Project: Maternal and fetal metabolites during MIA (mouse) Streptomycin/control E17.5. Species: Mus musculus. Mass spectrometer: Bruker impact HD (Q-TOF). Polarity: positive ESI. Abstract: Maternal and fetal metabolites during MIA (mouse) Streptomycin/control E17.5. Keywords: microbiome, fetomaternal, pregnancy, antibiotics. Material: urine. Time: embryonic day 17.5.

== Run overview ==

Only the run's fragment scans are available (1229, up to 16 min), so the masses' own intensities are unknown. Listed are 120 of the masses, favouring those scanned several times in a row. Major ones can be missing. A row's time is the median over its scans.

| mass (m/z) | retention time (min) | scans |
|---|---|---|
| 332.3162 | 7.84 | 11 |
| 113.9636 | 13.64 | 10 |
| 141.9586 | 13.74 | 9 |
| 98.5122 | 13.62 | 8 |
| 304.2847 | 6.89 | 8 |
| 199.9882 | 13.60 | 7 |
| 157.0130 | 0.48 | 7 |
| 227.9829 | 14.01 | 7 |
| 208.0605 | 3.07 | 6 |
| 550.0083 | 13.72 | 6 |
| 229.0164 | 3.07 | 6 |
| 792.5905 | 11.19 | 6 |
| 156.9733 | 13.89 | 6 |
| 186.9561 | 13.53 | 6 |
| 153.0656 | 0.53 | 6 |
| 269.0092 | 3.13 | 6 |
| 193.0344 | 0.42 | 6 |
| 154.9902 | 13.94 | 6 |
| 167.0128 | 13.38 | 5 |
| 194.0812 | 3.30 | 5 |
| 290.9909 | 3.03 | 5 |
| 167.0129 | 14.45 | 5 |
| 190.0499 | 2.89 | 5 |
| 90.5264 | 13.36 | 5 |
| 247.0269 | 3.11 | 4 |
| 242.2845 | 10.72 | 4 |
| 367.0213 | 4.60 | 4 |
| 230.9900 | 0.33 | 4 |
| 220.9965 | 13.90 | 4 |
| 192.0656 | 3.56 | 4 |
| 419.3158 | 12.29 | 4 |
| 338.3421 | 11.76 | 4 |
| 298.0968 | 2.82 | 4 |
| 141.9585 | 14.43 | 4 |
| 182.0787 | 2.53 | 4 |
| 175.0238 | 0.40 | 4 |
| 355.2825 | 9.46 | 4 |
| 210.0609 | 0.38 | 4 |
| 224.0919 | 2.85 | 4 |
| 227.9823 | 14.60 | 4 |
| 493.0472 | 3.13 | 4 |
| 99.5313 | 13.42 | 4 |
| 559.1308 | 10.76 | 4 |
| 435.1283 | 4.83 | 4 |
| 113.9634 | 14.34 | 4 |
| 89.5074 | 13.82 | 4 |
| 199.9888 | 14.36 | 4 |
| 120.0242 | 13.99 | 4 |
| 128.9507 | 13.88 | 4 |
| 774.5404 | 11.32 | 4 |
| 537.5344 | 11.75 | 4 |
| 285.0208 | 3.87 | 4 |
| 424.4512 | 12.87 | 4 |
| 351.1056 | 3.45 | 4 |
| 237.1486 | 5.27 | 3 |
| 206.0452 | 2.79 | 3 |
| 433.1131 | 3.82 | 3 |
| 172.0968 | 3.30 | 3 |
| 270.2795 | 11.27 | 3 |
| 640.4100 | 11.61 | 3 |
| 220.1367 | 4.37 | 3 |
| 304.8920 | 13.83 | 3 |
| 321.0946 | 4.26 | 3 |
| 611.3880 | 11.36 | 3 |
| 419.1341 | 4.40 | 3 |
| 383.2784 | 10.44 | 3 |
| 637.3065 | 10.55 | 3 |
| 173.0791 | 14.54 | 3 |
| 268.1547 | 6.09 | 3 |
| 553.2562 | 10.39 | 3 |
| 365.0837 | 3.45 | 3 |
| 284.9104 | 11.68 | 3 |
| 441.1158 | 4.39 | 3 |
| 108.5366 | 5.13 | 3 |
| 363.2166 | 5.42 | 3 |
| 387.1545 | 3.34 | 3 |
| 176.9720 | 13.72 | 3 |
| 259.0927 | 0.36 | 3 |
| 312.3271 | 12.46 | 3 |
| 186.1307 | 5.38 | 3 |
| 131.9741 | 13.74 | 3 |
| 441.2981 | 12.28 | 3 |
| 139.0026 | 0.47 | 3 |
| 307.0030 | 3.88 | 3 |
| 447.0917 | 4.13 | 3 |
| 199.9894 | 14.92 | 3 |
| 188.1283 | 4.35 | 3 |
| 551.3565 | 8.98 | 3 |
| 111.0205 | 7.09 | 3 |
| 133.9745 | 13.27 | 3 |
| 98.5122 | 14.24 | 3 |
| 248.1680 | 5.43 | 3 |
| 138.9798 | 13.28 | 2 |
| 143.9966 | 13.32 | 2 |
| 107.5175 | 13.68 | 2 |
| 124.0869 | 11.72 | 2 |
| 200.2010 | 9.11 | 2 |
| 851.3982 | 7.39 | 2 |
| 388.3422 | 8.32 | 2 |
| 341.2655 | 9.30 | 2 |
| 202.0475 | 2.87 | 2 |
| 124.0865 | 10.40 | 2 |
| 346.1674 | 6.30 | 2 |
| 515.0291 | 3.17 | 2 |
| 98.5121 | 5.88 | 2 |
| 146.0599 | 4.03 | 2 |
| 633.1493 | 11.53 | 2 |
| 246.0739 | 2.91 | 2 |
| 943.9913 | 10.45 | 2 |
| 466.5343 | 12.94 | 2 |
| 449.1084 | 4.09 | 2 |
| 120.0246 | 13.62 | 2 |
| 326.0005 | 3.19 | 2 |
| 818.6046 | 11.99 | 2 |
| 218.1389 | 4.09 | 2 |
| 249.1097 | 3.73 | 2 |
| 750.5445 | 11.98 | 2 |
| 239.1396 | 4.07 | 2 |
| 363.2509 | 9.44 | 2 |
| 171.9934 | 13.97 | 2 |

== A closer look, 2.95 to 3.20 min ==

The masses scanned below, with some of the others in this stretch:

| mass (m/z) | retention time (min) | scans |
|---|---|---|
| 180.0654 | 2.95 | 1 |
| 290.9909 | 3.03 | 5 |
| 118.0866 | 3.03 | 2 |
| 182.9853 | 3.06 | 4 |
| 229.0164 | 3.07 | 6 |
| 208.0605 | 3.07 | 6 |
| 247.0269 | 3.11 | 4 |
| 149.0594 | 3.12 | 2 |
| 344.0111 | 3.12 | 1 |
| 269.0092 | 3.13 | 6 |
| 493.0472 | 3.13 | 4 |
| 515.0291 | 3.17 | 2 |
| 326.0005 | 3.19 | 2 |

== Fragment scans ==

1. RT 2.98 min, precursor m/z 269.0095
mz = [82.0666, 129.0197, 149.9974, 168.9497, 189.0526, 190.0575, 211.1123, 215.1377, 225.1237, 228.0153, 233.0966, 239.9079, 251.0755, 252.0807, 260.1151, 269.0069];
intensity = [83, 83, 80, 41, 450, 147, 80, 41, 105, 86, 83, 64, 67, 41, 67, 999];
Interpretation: Mass differences fit SO3 to 189.0526.

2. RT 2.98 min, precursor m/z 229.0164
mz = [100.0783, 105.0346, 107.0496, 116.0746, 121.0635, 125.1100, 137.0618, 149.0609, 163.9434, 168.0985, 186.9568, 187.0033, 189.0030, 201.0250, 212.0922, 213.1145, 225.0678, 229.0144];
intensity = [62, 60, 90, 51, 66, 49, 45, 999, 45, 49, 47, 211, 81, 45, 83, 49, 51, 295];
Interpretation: Ranked ion formulas (unconfirmed): C9H9O5S+ 0.17. Mass differences fit SO3 to 149.0609.

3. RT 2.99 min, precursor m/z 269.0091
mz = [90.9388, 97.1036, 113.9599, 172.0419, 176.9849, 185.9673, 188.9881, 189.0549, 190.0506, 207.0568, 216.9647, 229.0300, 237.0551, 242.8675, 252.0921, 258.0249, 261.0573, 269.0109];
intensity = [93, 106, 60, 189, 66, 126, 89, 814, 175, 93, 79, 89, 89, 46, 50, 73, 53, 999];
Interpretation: Ion formula probably C9H10NaO6S+. A better scan would help confirm this. Much of the strong signal is not assigned to this ion.

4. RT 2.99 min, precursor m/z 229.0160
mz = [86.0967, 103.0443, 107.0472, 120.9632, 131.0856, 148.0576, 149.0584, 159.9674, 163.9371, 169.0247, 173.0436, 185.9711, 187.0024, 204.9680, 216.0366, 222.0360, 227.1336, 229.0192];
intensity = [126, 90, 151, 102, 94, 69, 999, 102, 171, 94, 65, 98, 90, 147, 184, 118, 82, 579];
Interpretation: Mass differences fit SO3 to 149.0584.

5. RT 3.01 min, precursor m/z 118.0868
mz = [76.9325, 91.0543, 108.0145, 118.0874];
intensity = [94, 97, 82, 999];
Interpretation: Ion formula probably C5H12NO2+.

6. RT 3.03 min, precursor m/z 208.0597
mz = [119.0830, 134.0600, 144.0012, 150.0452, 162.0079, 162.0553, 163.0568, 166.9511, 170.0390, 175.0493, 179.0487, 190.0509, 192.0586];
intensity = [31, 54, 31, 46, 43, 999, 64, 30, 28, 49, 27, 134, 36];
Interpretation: Ion C10H10NO4+, likely [M+H]+ of C10H9NO4; structure open. A better scan would help confirm this.
Peak formulas, by exact mass:
  190.0509: C10H8NO3+ loss of H2O
  162.0553: C9H8NO2+ loss of CH2O2
  134.0600: C8H8NO+ loss of C2H2O3

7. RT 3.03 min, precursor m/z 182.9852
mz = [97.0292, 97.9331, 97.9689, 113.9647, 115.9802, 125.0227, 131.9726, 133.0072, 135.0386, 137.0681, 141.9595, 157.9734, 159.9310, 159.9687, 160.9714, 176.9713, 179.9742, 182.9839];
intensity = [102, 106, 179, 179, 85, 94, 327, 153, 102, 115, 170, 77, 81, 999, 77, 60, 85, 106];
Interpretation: Likely inorganic or metal-containing ion.

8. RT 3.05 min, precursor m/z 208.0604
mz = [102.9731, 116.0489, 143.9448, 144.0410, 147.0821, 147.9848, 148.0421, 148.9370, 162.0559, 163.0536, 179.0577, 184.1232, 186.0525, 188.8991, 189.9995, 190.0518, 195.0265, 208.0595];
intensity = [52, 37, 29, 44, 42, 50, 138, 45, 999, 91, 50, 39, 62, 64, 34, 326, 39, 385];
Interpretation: Ion C10H10NO4+, likely [M+H]+ of C10H9NO4; structure open. A better scan would help confirm this.
Peak formulas, by exact mass:
  208.0595: C10H10NO4+ (precursor)
  190.0518: C10H8NO3+ loss of H2O
  162.0559: C9H8NO2+ loss of CH2O2

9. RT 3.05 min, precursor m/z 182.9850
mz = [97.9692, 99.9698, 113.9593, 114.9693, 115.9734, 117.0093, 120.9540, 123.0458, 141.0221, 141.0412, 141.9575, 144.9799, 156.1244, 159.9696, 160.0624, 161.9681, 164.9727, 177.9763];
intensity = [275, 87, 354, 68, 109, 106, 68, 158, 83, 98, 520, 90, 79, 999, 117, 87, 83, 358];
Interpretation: Likely inorganic or metal-containing ion.

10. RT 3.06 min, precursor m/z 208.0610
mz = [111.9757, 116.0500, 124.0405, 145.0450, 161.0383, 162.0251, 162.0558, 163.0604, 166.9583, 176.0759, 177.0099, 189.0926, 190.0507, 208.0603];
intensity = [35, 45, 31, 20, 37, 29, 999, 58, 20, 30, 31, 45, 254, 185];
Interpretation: Ion C10H10NO4+, likely [M+H]+ of C10H9NO4; structure open.
Peak formulas, by exact mass:
  208.0603: C10H10NO4+ (precursor)
  190.0507: C10H8NO3+ loss of H2O
  162.0558: C9H8NO2+ loss of CH2O2
  116.0500: C8H6N+ loss of C2H4O4
Candidates for C10H9NO4 [M+H]+, with the chance of each:
  2-(6-hydroxy-2-oxo-1,3-dihydroindol-3-yl)acetic acid, O=C(O)CC1C(=O)Nc2cc(O)ccc21, p=0.08
  2-(7-hydroxy-2-oxo-1,3-dihydroindol-3-yl)acetic acid, O=C(O)CC1C(=O)Nc2c(O)cccc21, p=0.07
  2-(5-hydroxy-2-oxo-1,3-dihydroindol-3-yl)acetic acid, O=C(O)CC1C(=O)Nc2ccc(O)cc21 (in silico), p=0.05
  something else, p=0.80

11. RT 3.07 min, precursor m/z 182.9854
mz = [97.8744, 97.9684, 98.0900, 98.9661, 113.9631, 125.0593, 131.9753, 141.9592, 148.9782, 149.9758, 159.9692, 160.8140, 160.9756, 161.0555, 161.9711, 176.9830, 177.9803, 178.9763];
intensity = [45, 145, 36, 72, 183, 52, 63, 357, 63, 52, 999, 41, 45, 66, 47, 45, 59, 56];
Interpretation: Likely inorganic or metal-containing ion.

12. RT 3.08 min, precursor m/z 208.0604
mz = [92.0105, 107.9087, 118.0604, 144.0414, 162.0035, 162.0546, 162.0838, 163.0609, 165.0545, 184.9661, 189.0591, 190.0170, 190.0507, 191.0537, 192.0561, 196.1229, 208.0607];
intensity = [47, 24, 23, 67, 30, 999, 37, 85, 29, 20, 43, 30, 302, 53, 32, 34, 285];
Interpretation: Ion C10H10NO4+, likely [M+H]+ of C10H9NO4; structure open.
Peak formulas, by exact mass:
  208.0607: C10H10NO4+ (precursor)
  190.0507: C10H8NO3+ loss of H2O
  162.0546: C9H8NO2+ loss of CH2O2
Candidates for C10H9NO4 [M+H]+, with the chance of each:
  2-(6-hydroxy-2-oxo-1,3-dihydroindol-3-yl)acetic acid, O=C(O)CC1C(=O)Nc2cc(O)ccc21, p=0.08
  2-(7-hydroxy-2-oxo-1,3-dihydroindol-3-yl)acetic acid, O=C(O)CC1C(=O)Nc2c(O)cccc21, p=0.07
  2-(5-hydroxy-2-oxo-1,3-dihydroindol-3-yl)acetic acid, O=C(O)CC1C(=O)Nc2ccc(O)cc21 (in silico), p=0.05
  something else, p=0.80

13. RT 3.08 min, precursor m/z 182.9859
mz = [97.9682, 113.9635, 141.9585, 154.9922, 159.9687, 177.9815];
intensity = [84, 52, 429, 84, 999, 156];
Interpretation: Likely inorganic or metal-containing ion.

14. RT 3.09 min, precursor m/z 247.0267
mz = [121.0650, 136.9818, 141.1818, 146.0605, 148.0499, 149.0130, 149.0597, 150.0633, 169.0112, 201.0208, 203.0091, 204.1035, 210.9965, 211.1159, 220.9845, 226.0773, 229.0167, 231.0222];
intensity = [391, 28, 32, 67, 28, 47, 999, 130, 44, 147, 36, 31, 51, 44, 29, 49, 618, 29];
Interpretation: Ion formula probably C9H11O6S+. Another ion of the same compound would help confirm this.
Peak formulas, by exact mass:
  229.0167: C9H9O5S+ loss of H2O
  201.0208: C8H9O4S+ loss of CH2O2
  149.0597: C9H9O2+ loss of H2O4S
  121.0650: C8H9O+

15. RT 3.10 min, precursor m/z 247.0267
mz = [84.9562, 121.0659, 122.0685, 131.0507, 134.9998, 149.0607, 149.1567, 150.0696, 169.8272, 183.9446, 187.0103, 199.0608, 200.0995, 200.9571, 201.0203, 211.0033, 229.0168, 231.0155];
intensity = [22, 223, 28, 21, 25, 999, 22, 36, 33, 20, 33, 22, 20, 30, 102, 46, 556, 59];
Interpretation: Ion formula probably C9H11O6S+. Another ion of the same compound would help confirm this.
Peak formulas, by exact mass:
  229.0168: C9H9O5S+ loss of H2O
  149.0607: C9H9O2+ loss of H2O4S
  121.0659: C8H9O+

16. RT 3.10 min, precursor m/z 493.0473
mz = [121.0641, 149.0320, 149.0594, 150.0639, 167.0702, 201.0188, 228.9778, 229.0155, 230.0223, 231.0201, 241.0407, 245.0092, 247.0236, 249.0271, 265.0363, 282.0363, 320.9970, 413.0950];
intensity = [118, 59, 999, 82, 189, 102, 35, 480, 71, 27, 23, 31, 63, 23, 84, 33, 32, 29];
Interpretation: Ion formula probably C18H21O12S2+.
Peak formulas, by exact mass:
  167.0702: C9H11O3+
  149.0594: C9H9O2+
  121.0641: C8H9O+

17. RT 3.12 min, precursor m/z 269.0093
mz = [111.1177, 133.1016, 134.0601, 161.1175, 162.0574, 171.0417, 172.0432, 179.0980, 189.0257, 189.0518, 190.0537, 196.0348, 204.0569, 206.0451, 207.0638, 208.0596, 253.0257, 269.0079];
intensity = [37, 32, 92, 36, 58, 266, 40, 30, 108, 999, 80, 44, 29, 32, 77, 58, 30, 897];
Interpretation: Likely 3-(3-Hydroxyphenyl)propionic acid sulfate, O=C(O)CCc1cccc(OS(=O)(=O)O)c1 (C9H10O6S, [M+Na]+). Another ion of the same compound would help confirm this.
Peak formulas, by exact mass:
  269.0079: C9H10NaO6S+ (precursor)
  189.0518: C9H10NaO3+ loss of SO3
  171.0417: C9H8NaO2+ loss of H2O4S

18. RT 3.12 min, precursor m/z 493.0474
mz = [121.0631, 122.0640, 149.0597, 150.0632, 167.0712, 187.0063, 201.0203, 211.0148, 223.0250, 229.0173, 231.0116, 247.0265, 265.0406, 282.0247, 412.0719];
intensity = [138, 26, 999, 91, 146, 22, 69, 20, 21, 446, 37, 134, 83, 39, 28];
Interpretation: Ion formula probably C18H21O12S2+.
Peak formulas, by exact mass:
  229.0173: C9H9O5S+
  167.0712: C9H11O3+
  149.0597: C9H9O2+

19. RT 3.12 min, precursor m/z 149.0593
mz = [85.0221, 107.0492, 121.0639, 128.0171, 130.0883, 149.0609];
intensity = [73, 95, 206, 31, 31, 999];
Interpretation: Ion C9H9O2+, likely [M+H]+ of C9H8O2; structure open.
Peak formulas, by exact mass:
  149.0609: C9H9O2+ (precursor)
  121.0639: C8H9O+ loss of CO
  107.0492: C7H7O+ loss of C2H2O
Candidates for C9H8O2 [M+H]+, with the chance of each:
  Cc1c(C=O)cc2c(c1C)O2, p=0.19
  6-(oxomethylidene)bicyclo[3.2.1]oct-3-en-2-one, O=C=C1CC2CC1C=CC2=O, p=0.05
  something else, p=0.76

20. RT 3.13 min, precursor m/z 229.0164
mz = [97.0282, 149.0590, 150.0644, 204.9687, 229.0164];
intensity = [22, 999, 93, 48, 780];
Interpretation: [M+H-H2O]+ of C9H10O6S; a weak lead is 3-(3-Hydroxyphenyl)propionic acid sulfate, O=C(O)CCc1cccc(OS(=O)(=O)O)c1 or something close to it. Another ion of the same compound would help confirm this.
Peak formulas, by exact mass:
  229.0164: C9H9O5S+ (precursor)
  149.0590: C9H9O2+ loss of SO3

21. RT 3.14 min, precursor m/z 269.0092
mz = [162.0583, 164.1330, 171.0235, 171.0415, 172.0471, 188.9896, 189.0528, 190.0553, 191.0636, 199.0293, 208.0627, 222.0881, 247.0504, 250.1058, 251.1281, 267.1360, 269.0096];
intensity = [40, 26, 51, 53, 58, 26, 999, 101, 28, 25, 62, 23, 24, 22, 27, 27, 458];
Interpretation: Likely 3-(3-Hydroxyphenyl)propionic acid sulfate, O=C(O)CCc1cccc(OS(=O)(=O)O)c1 (C9H10O6S, [M+Na]+). Another ion of the same compound would help confirm this.
Peak formulas, by exact mass:
  269.0096: C9H10NaO6S+ (precursor)
  189.0528: C9H10NaO3+ loss of SO3
  171.0415: C9H8NaO2+ loss of H2O4S

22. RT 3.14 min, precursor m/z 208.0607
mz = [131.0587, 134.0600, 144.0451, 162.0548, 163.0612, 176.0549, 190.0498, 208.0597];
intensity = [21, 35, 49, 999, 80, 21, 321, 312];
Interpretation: Ion C10H10NO4+, likely [M+H]+ of C10H9NO4; structure open.
Peak formulas, by exact mass:
  208.0597: C10H10NO4+ (precursor)
  190.0498: C10H8NO3+ loss of H2O
  162.0548: C9H8NO2+ loss of CH2O2
  144.0451: C9H6NO+ loss of CH2O2 + H2O
Candidates for C10H9NO4 [M+H]+, with the chance of each:
  2-(6-hydroxy-2-oxo-1,3-dihydroindol-3-yl)acetic acid, O=C(O)CC1C(=O)Nc2cc(O)ccc21, p=0.08
  2-(7-hydroxy-2-oxo-1,3-dihydroindol-3-yl)acetic acid, O=C(O)CC1C(=O)Nc2c(O)cccc21, p=0.07
  2-(5-hydroxy-2-oxo-1,3-dihydroindol-3-yl)acetic acid, O=C(O)CC1C(=O)Nc2ccc(O)cc21 (in silico), p=0.05
  something else, p=0.80

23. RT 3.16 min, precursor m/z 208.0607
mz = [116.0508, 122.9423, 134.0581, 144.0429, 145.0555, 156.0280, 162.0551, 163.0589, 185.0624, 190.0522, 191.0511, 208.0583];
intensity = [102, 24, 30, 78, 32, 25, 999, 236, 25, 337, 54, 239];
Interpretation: Ion formula probably C10H10NO4+. A better scan would help confirm this.
Peak formulas, by exact mass:
  162.0551: C9H8NO2+ loss of CH2O2
  116.0508: C8H6N+ loss of C2H4O4

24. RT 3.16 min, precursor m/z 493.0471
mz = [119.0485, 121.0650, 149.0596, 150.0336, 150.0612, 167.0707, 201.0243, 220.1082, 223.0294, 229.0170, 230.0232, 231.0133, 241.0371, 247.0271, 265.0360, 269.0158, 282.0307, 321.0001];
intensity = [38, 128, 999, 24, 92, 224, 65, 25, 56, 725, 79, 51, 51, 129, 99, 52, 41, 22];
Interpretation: Elutes with scan 20, and together they fit one molecule, C9H10O6S, as [M+H-H2O]+ there and [2M+H]+ here. That would make the ion C18H21O12S2+.
Peak formulas, by exact mass:
  229.0170: C9H9O5S+
  223.0294: C7H11O6S+
  167.0707: C9H11O3+
  149.0596: C9H9O2+
  121.0650: C8H9O+

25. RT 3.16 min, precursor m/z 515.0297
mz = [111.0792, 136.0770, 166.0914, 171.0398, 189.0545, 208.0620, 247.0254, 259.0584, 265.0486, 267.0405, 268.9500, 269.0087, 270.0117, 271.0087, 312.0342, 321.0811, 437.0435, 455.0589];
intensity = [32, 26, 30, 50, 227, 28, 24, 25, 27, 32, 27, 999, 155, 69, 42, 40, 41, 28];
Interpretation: Appears at about the same time as scan 17, and together they fit one molecule, C9H10O6S, as [M+Na]+ there and [2M+Na]+ here. So this ion is probably C18H20NaO12S2+.

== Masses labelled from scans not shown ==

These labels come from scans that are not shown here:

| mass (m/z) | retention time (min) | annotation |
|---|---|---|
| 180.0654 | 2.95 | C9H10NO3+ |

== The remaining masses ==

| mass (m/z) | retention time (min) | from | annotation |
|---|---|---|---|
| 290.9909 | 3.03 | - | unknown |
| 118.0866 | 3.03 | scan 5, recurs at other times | tentatively C5H12NO2+ (perhaps background, or a peak's tail) |
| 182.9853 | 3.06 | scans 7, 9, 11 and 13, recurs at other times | probably an inorganic or metal-containing ion (perhaps background, or a peak's tail) |
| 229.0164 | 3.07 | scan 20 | tentatively 3-(3-Hydroxyphenyl)propionic acid sulfate or an isomer, C9H10O6S [M+H-H2O]+ |
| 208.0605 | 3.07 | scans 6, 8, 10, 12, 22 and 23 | probably C10H9NO4 [M+H]+ |
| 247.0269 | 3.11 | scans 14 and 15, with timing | probably [M+H]+ of the molecule that gives 269.0092 (likely 3-(3-Hydroxyphenyl)propionic acid sulfate) |
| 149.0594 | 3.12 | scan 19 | probably C9H8O2 [M+H]+ |
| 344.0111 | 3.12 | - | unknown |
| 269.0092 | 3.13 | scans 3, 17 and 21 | likely 3-(3-Hydroxyphenyl)propionic acid sulfate, C9H10O6S [M+Na]+ |
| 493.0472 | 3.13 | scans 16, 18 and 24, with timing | probably [2M+H]+ of the molecule that gives 229.0164 (tentatively 3-(3-Hydroxyphenyl)propionic acid sulfate or an isomer) |
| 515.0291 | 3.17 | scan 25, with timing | probably [2M+Na]+ of the molecule that gives 269.0092 (likely 3-(3-Hydroxyphenyl)propionic acid sulfate) |
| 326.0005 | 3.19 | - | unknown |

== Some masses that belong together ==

- At 3.07 min, 2 masses probably come from one molecule, tentatively 3-(3-Hydroxyphenyl)propionic acid sulfate or an isomer (C9H10O6S): 229.0164 [M+H-H2O]+ and 493.0472 [2M+H]+.
- At 3.13 min, 3 masses probably come from one molecule, likely 3-(3-Hydroxyphenyl)propionic acid sulfate (C9H10O6S): 269.0092 [M+Na]+, 247.0269 [M+H]+ and 515.0291 [2M+Na]+.